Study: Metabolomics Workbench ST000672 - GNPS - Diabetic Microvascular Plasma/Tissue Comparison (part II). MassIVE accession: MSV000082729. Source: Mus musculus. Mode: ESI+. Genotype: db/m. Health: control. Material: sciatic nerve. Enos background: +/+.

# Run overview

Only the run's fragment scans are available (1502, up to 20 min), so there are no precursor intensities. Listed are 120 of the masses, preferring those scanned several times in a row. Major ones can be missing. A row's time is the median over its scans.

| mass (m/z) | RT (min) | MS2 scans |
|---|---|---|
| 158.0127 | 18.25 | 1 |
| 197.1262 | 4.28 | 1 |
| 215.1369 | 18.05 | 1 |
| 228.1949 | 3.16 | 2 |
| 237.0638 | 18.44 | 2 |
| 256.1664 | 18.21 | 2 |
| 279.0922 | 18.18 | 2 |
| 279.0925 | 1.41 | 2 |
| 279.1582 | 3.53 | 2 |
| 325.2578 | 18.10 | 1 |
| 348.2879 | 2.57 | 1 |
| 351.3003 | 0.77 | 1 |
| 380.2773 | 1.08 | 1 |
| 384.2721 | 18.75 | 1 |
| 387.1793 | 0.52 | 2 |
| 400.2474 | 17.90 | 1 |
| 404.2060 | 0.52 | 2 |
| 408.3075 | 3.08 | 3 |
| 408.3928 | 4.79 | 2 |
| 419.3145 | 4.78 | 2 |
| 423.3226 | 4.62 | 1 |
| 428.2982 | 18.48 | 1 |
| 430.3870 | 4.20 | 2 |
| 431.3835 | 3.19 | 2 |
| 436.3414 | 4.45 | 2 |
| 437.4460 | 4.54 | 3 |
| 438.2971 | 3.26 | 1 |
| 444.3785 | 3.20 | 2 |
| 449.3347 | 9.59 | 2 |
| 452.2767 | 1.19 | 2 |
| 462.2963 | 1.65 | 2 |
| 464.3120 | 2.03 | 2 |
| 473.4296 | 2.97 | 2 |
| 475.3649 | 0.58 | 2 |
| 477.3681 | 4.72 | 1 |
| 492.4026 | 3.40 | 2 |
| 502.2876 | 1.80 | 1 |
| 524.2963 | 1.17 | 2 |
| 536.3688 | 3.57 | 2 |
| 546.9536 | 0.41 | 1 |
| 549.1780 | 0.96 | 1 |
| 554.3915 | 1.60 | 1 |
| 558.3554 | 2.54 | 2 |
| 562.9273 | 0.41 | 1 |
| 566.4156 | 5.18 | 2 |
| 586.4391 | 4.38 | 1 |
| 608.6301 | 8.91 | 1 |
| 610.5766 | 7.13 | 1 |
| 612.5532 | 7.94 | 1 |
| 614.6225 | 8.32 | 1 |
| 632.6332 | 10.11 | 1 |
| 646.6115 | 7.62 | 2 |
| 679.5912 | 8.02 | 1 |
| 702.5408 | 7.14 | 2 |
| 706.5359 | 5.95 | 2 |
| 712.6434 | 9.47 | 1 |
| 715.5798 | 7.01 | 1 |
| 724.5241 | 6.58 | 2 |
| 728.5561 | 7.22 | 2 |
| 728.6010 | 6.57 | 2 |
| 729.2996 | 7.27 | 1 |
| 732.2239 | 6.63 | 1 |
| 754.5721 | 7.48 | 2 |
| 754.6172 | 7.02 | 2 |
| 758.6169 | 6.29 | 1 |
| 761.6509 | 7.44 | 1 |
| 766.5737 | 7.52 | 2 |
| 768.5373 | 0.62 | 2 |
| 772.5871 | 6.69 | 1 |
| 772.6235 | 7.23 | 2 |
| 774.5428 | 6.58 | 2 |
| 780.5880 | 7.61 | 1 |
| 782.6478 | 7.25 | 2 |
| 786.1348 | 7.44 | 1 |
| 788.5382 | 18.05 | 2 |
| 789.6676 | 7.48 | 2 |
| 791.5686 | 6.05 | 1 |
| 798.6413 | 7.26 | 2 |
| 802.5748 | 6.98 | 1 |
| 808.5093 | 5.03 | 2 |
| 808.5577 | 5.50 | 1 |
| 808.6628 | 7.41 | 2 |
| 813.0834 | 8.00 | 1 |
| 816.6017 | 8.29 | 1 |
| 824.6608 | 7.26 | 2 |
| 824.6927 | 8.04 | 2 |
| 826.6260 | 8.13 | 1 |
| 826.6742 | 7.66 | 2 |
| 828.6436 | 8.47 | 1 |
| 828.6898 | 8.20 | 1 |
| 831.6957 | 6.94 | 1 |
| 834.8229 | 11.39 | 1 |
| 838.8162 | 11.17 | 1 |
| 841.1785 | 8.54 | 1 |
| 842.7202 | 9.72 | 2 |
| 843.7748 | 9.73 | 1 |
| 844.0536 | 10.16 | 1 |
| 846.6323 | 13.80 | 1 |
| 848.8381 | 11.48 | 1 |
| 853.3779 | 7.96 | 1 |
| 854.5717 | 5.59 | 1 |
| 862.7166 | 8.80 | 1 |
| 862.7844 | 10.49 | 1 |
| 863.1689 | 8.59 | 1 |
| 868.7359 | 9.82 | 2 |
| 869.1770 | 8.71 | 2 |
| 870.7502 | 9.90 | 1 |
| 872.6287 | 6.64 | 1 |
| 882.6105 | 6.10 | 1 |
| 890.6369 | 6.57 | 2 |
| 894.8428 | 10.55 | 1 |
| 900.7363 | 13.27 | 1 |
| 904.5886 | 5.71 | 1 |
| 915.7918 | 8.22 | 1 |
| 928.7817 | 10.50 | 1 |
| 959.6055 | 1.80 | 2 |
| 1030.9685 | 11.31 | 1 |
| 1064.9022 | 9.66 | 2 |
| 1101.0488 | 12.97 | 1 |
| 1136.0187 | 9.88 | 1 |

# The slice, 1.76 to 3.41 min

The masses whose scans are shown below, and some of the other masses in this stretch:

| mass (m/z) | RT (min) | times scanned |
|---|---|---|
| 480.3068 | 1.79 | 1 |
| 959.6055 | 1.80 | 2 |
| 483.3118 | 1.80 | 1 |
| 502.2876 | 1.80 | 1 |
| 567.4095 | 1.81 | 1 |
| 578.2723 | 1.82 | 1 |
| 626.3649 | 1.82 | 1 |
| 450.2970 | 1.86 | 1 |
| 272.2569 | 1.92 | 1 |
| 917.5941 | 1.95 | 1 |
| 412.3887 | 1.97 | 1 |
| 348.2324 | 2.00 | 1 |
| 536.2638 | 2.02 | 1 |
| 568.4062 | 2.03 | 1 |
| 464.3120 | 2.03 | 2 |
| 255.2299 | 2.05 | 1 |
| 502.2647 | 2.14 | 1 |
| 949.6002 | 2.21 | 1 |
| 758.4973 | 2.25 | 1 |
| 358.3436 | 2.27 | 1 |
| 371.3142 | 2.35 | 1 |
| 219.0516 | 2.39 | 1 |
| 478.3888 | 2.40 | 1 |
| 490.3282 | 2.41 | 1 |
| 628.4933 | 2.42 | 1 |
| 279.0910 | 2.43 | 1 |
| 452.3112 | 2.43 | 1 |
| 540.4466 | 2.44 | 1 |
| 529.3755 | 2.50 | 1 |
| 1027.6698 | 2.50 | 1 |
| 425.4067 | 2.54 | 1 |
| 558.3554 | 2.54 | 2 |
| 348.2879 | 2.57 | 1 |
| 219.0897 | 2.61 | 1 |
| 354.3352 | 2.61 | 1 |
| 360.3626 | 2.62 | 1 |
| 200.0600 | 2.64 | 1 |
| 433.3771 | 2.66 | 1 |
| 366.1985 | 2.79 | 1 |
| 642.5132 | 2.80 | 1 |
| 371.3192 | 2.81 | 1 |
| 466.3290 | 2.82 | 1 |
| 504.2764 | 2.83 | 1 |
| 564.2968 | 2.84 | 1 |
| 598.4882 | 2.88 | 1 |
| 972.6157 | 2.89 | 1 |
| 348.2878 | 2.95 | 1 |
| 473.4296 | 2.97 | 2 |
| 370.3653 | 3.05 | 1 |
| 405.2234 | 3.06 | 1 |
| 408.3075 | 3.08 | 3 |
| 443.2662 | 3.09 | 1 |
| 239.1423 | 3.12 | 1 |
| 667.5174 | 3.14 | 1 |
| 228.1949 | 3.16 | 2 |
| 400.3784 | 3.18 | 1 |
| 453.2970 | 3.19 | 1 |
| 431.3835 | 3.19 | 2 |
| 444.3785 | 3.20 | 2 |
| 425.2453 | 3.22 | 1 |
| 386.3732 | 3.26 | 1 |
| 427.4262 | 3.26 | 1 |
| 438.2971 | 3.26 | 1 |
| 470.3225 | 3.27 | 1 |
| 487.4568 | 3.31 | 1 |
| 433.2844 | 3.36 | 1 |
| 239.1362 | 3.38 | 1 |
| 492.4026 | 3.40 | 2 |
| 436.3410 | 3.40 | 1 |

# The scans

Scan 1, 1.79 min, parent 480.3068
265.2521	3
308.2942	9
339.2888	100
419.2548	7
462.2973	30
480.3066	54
Fragments are those of a lysophosphatidylethanolamine. Mass fits LPE 18:1, C23H46NO7P, as [M+H]+.
Fragment ions: 308.2942 C20H38NO+ loss of C3H9O6P; 339.2888 C21H39O3+ loss of C2H8NO4P; 419.2548 C21H40O6P+ loss of C2H7NO; 462.2973 C23H45NO6P+ loss of H2O; 480.3066 C23H47NO7P+ (precursor)

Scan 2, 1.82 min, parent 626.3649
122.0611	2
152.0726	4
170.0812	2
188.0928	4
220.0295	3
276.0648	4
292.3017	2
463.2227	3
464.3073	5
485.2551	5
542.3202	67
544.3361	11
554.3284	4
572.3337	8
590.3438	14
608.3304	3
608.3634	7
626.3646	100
Precursor loses 2 H2O to 590.3438, 3 H2O to 572.3337.

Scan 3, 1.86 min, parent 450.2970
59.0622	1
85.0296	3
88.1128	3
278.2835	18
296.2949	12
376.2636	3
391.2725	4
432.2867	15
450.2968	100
Ion formula probably C22H45NO6P+.
Fragment ions: 88.1128 C5H14N+; 278.2835 C19H36N+ loss of C3H9O6P; 296.2949 C19H38NO+ loss of C3H7O5P; 432.2867 C22H43NO5P+ loss of H2O; 450.2968 C22H45NO6P+ (precursor)

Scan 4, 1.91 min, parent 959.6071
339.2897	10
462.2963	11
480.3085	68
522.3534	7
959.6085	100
Comes out with scan 1, and together they fit one molecule, C23H46NO7P, as [M+H]+ there and [2M+H]+ here. The ion is then C46H93N2O14P2+.
Fragment ions: 339.2897 C21H39O3+; 462.2963 C23H45NO6P+; 959.6085 C46H93N2O14P2+ (precursor)

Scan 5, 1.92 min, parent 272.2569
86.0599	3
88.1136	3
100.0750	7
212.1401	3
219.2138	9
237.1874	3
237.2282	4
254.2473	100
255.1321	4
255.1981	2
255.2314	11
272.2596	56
Ion formula probably C16H34NO2+. This ion alone may not settle the call.
Fragment ions: 100.0750 C5H10NO+ loss of C11H24O; 254.2473 C16H32NO+ loss of H2O; 255.2314 C16H31O2+ loss of NH3; 272.2596 C16H34NO2+ (precursor)

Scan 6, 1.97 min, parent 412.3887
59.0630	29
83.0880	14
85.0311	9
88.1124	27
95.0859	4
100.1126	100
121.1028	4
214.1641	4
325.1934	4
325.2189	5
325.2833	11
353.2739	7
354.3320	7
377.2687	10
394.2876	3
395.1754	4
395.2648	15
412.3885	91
Small ions: 100.1126 C6H14N+, 88.1124 C5H14N+. Ranked ion formulas (unconfirmed): C24H50N3O2+ 0.12.

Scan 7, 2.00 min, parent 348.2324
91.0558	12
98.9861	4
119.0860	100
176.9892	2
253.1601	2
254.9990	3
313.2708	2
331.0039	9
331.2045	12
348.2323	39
Ranked ion formulas (unconfirmed): C24H30NO+ 0.65. The first would be C24H29NO as [M+H]+. Under C24H30NO+: fragments: 331.2045 C24H27O+, 119.0860 C9H11+.

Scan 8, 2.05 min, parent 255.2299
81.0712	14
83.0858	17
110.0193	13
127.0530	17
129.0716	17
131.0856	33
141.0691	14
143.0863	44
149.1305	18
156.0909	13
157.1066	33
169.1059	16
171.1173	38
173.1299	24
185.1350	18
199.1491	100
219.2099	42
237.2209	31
The ion is C16H31O2+. This scan alone may not settle the call.

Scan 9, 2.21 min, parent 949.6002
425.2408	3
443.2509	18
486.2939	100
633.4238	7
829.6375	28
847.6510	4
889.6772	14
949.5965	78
Likely the lipid LPE O-18:2 (C23H46NO6P, [2M+Na]+). This ion alone may not settle the call.

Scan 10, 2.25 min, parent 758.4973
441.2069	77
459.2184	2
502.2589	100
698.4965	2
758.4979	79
Ranked ion formulas (unconfirmed): C47H68NO7+ 0.09.

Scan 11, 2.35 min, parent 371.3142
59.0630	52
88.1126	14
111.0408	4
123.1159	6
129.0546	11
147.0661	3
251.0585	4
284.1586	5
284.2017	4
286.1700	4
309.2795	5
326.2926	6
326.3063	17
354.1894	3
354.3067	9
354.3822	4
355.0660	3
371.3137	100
Precursor loses CH3NO to 326.2926. Small ions: 88.1126 C5H14N+.

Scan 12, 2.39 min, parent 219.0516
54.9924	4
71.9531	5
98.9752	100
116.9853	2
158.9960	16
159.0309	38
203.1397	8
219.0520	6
Likely metal adduct ion.

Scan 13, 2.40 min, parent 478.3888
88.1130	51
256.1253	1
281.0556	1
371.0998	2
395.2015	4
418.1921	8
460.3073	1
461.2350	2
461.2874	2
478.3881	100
The ion is C29H52NO4+. This scan alone may not settle the call.
Fragment ions: 88.1130 C5H14N+; 478.3881 C29H52NO4+ (precursor)

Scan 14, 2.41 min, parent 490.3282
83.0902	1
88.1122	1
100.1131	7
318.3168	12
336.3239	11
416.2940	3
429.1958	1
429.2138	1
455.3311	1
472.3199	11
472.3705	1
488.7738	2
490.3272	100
Precursor loses H2O to 472.3199. Ranked ion formulas (unconfirmed): C25H49NO6P+ 0.55; C32H44NO3+ 0.39. The first would be C25H48NO6P as [M+H]+. Under C25H49NO6P+: fragment formulas: 472.3199 C25H47NO5P+, 416.2940 C22H43NO4P+, 336.3239 C22H42NO+, 318.3168 C22H40N+, 100.1131 C6H14N+, 88.1122 C5H14N+.

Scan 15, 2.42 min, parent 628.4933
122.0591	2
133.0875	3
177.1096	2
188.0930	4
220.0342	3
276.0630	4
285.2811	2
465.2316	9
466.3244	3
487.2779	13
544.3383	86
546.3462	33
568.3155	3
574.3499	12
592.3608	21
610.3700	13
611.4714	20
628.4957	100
Ion formula probably C32H70NO10+. This scan alone may not settle the call.

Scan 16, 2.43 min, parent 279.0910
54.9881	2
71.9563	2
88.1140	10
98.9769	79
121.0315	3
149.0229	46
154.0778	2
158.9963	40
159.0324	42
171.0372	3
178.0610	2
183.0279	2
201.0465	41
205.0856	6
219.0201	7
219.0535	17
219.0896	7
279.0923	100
Likely metal adduct ion.

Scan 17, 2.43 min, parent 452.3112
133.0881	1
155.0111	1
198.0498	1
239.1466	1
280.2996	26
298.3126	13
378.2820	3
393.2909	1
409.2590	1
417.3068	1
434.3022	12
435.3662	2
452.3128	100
Lipid LPE O-17:1 (C22H46NO6P, [M+H]+); chains and positions are not fixed.
Fragment ions: 155.0111 C3H8O5P+; 280.2996 C19H38N+ loss of C3H9O6P; 434.3022 C22H45NO5P+ loss of H2O; 452.3128 C22H47NO6P+ (precursor)

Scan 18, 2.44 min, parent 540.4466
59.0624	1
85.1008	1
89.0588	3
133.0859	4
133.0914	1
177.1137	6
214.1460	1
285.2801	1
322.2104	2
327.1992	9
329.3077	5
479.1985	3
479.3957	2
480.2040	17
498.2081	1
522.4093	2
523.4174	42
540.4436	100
Tentatively CCCCCCCCCCCCCCOCCOCCOCCOCCOCCOCCOCCO or a related isomer (C28H58O8, [M+NH4]+).
Fragment ions: 327.1992 C14H31O8+; 479.3957 C26H55O7+ loss of C2H7NO; 523.4174 C28H59O8+ loss of NH3; 540.4436 C28H62NO8+ (precursor)

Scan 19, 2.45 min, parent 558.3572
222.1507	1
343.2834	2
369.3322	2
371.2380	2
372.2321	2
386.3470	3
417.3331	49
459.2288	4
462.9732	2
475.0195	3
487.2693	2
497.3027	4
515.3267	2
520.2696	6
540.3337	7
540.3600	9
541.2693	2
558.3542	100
Ion formula probably C29H53NO7P+. This scan alone may not settle the call.

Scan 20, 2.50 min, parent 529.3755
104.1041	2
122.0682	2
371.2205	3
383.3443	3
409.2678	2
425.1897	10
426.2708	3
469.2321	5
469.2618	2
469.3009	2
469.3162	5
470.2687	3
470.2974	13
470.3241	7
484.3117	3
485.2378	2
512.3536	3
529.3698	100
Unassigned.

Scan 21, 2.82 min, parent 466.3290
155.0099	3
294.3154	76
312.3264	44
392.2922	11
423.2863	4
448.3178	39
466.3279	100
The ion is C23H49NO6P+.
Fragment ions: 155.0099 C3H8O5P+; 294.3154 C20H40N+ loss of C3H9O6P; 312.3264 C20H42NO+ loss of C3H7O5P; 392.2922 C20H43NO4P+ loss of C3H6O2; 423.2863 C21H44O6P+ loss of C2H5N; 448.3178 C23H47NO5P+ loss of H2O; 466.3279 C23H49NO6P+ (precursor)

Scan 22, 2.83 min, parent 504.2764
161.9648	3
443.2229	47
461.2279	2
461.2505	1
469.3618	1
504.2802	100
Ranked ion formulas (unconfirmed): C22H43NNaO10+ 0.18.

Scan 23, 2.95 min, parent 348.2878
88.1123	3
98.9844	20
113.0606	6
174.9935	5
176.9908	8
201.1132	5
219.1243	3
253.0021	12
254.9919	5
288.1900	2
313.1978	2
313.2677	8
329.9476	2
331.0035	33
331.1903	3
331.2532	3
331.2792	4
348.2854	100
Small ions: 113.0606 C6H9O2+, 88.1123 C5H14N+.

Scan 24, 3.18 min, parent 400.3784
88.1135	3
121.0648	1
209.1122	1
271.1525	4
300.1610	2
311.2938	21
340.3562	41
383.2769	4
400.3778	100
The ion is C24H50NO3+.
Fragment ions: 311.2938 C20H39O2+ loss of C4H11NO; 340.3562 C22H46NO+ loss of C2H4O2; 400.3778 C24H50NO3+ (precursor)

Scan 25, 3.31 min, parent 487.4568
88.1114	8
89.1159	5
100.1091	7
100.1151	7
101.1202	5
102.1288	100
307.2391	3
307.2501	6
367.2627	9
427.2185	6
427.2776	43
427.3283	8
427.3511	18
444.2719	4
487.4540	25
Small ions: 102.1288 C6H16N+, 88.1114 C5H14N+.

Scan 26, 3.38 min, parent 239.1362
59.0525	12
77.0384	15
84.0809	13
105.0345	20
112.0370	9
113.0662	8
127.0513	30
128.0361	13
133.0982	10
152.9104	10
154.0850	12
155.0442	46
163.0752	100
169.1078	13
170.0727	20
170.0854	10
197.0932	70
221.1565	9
Small ions: 169.1078 C7H13N4O+, 84.0809 C5H10N+.

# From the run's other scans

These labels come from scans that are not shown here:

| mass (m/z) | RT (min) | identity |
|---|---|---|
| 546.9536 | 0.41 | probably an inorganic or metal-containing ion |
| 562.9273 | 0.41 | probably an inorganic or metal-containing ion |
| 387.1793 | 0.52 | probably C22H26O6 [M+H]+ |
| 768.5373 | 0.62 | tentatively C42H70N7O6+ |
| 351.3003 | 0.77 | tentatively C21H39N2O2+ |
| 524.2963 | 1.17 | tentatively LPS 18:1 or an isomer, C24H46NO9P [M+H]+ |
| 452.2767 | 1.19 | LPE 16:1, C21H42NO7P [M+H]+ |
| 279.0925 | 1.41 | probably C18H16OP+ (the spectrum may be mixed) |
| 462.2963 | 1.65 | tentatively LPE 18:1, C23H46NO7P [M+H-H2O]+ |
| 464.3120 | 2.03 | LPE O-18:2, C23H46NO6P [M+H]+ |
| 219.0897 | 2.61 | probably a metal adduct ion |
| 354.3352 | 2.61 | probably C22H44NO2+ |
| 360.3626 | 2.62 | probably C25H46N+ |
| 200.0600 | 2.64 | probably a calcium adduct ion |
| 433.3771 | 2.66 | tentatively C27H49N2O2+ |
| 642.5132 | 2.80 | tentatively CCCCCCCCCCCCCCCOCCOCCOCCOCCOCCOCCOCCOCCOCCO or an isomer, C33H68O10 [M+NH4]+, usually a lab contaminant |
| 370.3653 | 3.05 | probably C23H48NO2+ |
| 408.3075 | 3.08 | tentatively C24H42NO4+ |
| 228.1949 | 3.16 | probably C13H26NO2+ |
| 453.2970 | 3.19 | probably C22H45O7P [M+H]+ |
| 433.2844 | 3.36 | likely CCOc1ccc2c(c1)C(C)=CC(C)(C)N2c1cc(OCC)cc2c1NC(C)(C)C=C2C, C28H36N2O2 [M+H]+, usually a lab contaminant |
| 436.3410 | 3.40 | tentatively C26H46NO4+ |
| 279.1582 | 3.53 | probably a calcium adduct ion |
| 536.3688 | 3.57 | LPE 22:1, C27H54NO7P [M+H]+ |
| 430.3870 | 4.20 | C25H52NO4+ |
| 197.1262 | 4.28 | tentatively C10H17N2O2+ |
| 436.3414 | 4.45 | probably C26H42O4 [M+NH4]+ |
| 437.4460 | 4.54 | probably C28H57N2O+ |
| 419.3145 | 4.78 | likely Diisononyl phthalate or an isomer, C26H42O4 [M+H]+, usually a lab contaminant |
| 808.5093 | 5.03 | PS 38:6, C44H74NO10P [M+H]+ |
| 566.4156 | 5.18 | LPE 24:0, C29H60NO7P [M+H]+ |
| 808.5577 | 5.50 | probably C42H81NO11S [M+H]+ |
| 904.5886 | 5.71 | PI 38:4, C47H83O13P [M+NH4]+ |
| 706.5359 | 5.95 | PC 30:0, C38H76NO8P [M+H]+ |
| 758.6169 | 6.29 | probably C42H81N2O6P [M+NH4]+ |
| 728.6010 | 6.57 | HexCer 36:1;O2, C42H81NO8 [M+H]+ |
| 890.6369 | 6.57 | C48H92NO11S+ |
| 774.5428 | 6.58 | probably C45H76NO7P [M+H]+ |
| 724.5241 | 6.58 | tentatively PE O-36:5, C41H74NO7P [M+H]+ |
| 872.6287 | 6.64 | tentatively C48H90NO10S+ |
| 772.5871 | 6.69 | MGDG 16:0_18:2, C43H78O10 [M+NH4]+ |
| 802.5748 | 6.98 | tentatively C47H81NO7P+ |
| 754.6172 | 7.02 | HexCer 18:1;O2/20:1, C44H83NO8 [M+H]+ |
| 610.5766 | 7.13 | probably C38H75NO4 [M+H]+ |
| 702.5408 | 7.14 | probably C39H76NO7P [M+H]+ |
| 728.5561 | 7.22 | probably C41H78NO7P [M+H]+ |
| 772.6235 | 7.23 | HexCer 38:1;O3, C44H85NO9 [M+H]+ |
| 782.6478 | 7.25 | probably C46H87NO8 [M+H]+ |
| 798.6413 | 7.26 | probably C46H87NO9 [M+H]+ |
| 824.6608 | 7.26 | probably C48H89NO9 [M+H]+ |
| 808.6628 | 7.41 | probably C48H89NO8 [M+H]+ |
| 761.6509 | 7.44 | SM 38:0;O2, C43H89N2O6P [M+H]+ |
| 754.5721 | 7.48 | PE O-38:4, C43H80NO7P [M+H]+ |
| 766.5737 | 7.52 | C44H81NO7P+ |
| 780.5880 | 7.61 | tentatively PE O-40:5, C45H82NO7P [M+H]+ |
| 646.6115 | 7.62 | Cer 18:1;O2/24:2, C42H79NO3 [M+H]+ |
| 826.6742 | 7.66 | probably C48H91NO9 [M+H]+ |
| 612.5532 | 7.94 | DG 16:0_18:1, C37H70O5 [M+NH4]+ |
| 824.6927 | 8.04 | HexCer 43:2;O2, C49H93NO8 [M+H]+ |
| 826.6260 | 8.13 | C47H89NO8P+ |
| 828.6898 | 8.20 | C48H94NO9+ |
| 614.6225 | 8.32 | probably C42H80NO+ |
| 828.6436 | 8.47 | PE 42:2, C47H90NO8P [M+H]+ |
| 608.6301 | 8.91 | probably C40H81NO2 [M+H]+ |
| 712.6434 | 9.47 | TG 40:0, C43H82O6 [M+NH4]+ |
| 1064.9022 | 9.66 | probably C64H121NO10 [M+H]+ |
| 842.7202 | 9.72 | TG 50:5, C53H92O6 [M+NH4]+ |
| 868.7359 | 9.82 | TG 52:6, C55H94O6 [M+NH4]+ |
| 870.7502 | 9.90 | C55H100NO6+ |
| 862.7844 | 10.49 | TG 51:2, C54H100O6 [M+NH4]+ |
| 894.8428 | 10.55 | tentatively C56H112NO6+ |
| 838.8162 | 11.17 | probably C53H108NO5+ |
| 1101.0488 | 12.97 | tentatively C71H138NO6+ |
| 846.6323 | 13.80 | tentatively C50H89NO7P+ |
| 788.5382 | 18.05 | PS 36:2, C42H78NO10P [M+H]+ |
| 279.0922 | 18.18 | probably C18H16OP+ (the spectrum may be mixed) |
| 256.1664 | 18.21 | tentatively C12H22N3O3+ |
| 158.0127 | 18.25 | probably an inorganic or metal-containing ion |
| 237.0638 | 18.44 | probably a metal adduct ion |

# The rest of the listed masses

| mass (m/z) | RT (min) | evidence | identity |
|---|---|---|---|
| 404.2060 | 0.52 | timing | probably [M+NH4]+ of the molecule that gives 387.1793 (C22H26O6) |
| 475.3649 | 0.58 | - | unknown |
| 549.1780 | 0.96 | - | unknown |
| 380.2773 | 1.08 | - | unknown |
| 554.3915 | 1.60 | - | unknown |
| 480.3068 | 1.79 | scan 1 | LPE 18:1, C23H46NO7P [M+H]+ |
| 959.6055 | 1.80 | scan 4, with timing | probably [2M+H]+ of the molecule that gives 480.3068 (LPE 18:1) |
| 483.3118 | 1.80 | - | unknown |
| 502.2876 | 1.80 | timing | probably [M+Na]+ of the molecule that gives 480.3068 (LPE 18:1) |
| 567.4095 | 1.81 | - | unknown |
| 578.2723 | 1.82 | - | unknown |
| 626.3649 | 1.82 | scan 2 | unknown |
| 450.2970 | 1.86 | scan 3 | tentatively C22H45NO6P+ |
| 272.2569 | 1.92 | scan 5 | tentatively C16H34NO2+ |
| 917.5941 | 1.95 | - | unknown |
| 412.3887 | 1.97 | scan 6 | unknown |
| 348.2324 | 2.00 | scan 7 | unknown |
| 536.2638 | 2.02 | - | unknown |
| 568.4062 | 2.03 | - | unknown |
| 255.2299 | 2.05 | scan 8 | probably C16H31O2+ |
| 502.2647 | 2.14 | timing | probably [M+K]+ of the molecule that gives 949.6002 (likely LPE O-18:2) |
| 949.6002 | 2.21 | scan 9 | likely LPE O-18:2, C23H46NO6P [2M+Na]+ |
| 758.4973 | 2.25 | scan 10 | unknown |
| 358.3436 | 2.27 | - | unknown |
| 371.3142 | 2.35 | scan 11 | unknown |
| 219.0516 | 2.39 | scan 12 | probably a metal adduct ion |
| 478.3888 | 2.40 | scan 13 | probably C29H52NO4+ |
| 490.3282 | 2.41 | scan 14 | unknown |
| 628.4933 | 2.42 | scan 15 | tentatively C32H70NO10+ |
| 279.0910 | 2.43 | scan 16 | probably a metal adduct ion |
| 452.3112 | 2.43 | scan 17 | LPE O-17:1, C22H46NO6P [M+H]+ |
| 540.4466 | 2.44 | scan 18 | tentatively CCCCCCCCCCCCCCOCCOCCOCCOCCOCCOCCOCCO or an isomer, C28H58O8 [M+NH4]+, usually a lab contaminant |
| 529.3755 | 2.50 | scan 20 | unknown |
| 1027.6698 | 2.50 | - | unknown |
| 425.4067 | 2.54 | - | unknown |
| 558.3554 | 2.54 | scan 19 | tentatively C29H53NO7P+ |
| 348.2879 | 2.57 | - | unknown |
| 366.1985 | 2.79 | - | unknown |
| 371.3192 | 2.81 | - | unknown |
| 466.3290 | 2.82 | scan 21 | C23H49NO6P+ |
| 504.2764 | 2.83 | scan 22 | unknown |
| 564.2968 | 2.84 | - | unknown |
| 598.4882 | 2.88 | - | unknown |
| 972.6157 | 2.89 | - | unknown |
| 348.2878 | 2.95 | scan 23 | unknown |
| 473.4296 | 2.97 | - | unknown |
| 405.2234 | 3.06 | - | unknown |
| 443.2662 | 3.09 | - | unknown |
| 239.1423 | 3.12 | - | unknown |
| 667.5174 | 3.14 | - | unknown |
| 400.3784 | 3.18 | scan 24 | C24H50NO3+ |
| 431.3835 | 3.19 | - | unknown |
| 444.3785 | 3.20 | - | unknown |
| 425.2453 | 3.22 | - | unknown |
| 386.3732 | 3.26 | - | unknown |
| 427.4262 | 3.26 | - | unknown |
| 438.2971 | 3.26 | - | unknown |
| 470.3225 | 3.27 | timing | probably [M+NH4]+ of the molecule that gives 453.2970 (C22H45O7P) |
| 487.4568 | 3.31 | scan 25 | unknown |
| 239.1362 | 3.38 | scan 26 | unknown |
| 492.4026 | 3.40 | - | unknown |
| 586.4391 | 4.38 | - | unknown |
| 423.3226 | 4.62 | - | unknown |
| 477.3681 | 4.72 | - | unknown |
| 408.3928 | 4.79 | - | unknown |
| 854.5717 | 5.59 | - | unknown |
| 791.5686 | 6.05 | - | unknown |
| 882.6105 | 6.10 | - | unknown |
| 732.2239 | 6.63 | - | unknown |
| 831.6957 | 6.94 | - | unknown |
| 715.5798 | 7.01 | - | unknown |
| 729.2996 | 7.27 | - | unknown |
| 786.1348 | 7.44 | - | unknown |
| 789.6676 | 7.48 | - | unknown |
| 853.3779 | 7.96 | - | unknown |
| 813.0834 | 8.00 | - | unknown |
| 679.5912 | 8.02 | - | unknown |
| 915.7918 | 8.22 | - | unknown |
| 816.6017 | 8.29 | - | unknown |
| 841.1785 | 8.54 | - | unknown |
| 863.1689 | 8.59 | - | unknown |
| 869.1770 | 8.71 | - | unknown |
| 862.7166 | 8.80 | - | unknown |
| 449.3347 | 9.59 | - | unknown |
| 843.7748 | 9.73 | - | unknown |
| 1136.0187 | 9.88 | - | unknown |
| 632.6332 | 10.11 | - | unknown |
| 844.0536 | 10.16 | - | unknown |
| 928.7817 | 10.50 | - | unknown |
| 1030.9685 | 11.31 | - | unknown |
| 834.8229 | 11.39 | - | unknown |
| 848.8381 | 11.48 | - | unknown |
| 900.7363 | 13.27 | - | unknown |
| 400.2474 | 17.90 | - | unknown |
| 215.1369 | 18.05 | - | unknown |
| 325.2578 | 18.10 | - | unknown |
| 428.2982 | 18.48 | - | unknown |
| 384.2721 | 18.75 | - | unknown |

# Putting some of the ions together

- At 0.52 min, 2 masses probably come from one molecule, C22H26O6: 387.1793 [M+H]+ and 404.2060 [M+NH4]+.
- At 1.79 min, 3 masses probably come from one molecule, LPE 18:1 (C23H46NO7P): 480.3068 [M+H]+, 502.2876 [M+Na]+ and 959.6055 [2M+H]+.
- At 2.21 min, 2 masses probably come from one molecule, likely LPE O-18:2 (C23H46NO6P): 949.6002 [2M+Na]+ and 502.2647 [M+K]+.
- At 3.19 min, 2 masses probably come from one molecule, C22H45O7P: 453.2970 [M+H]+ and 470.3225 [M+NH4]+.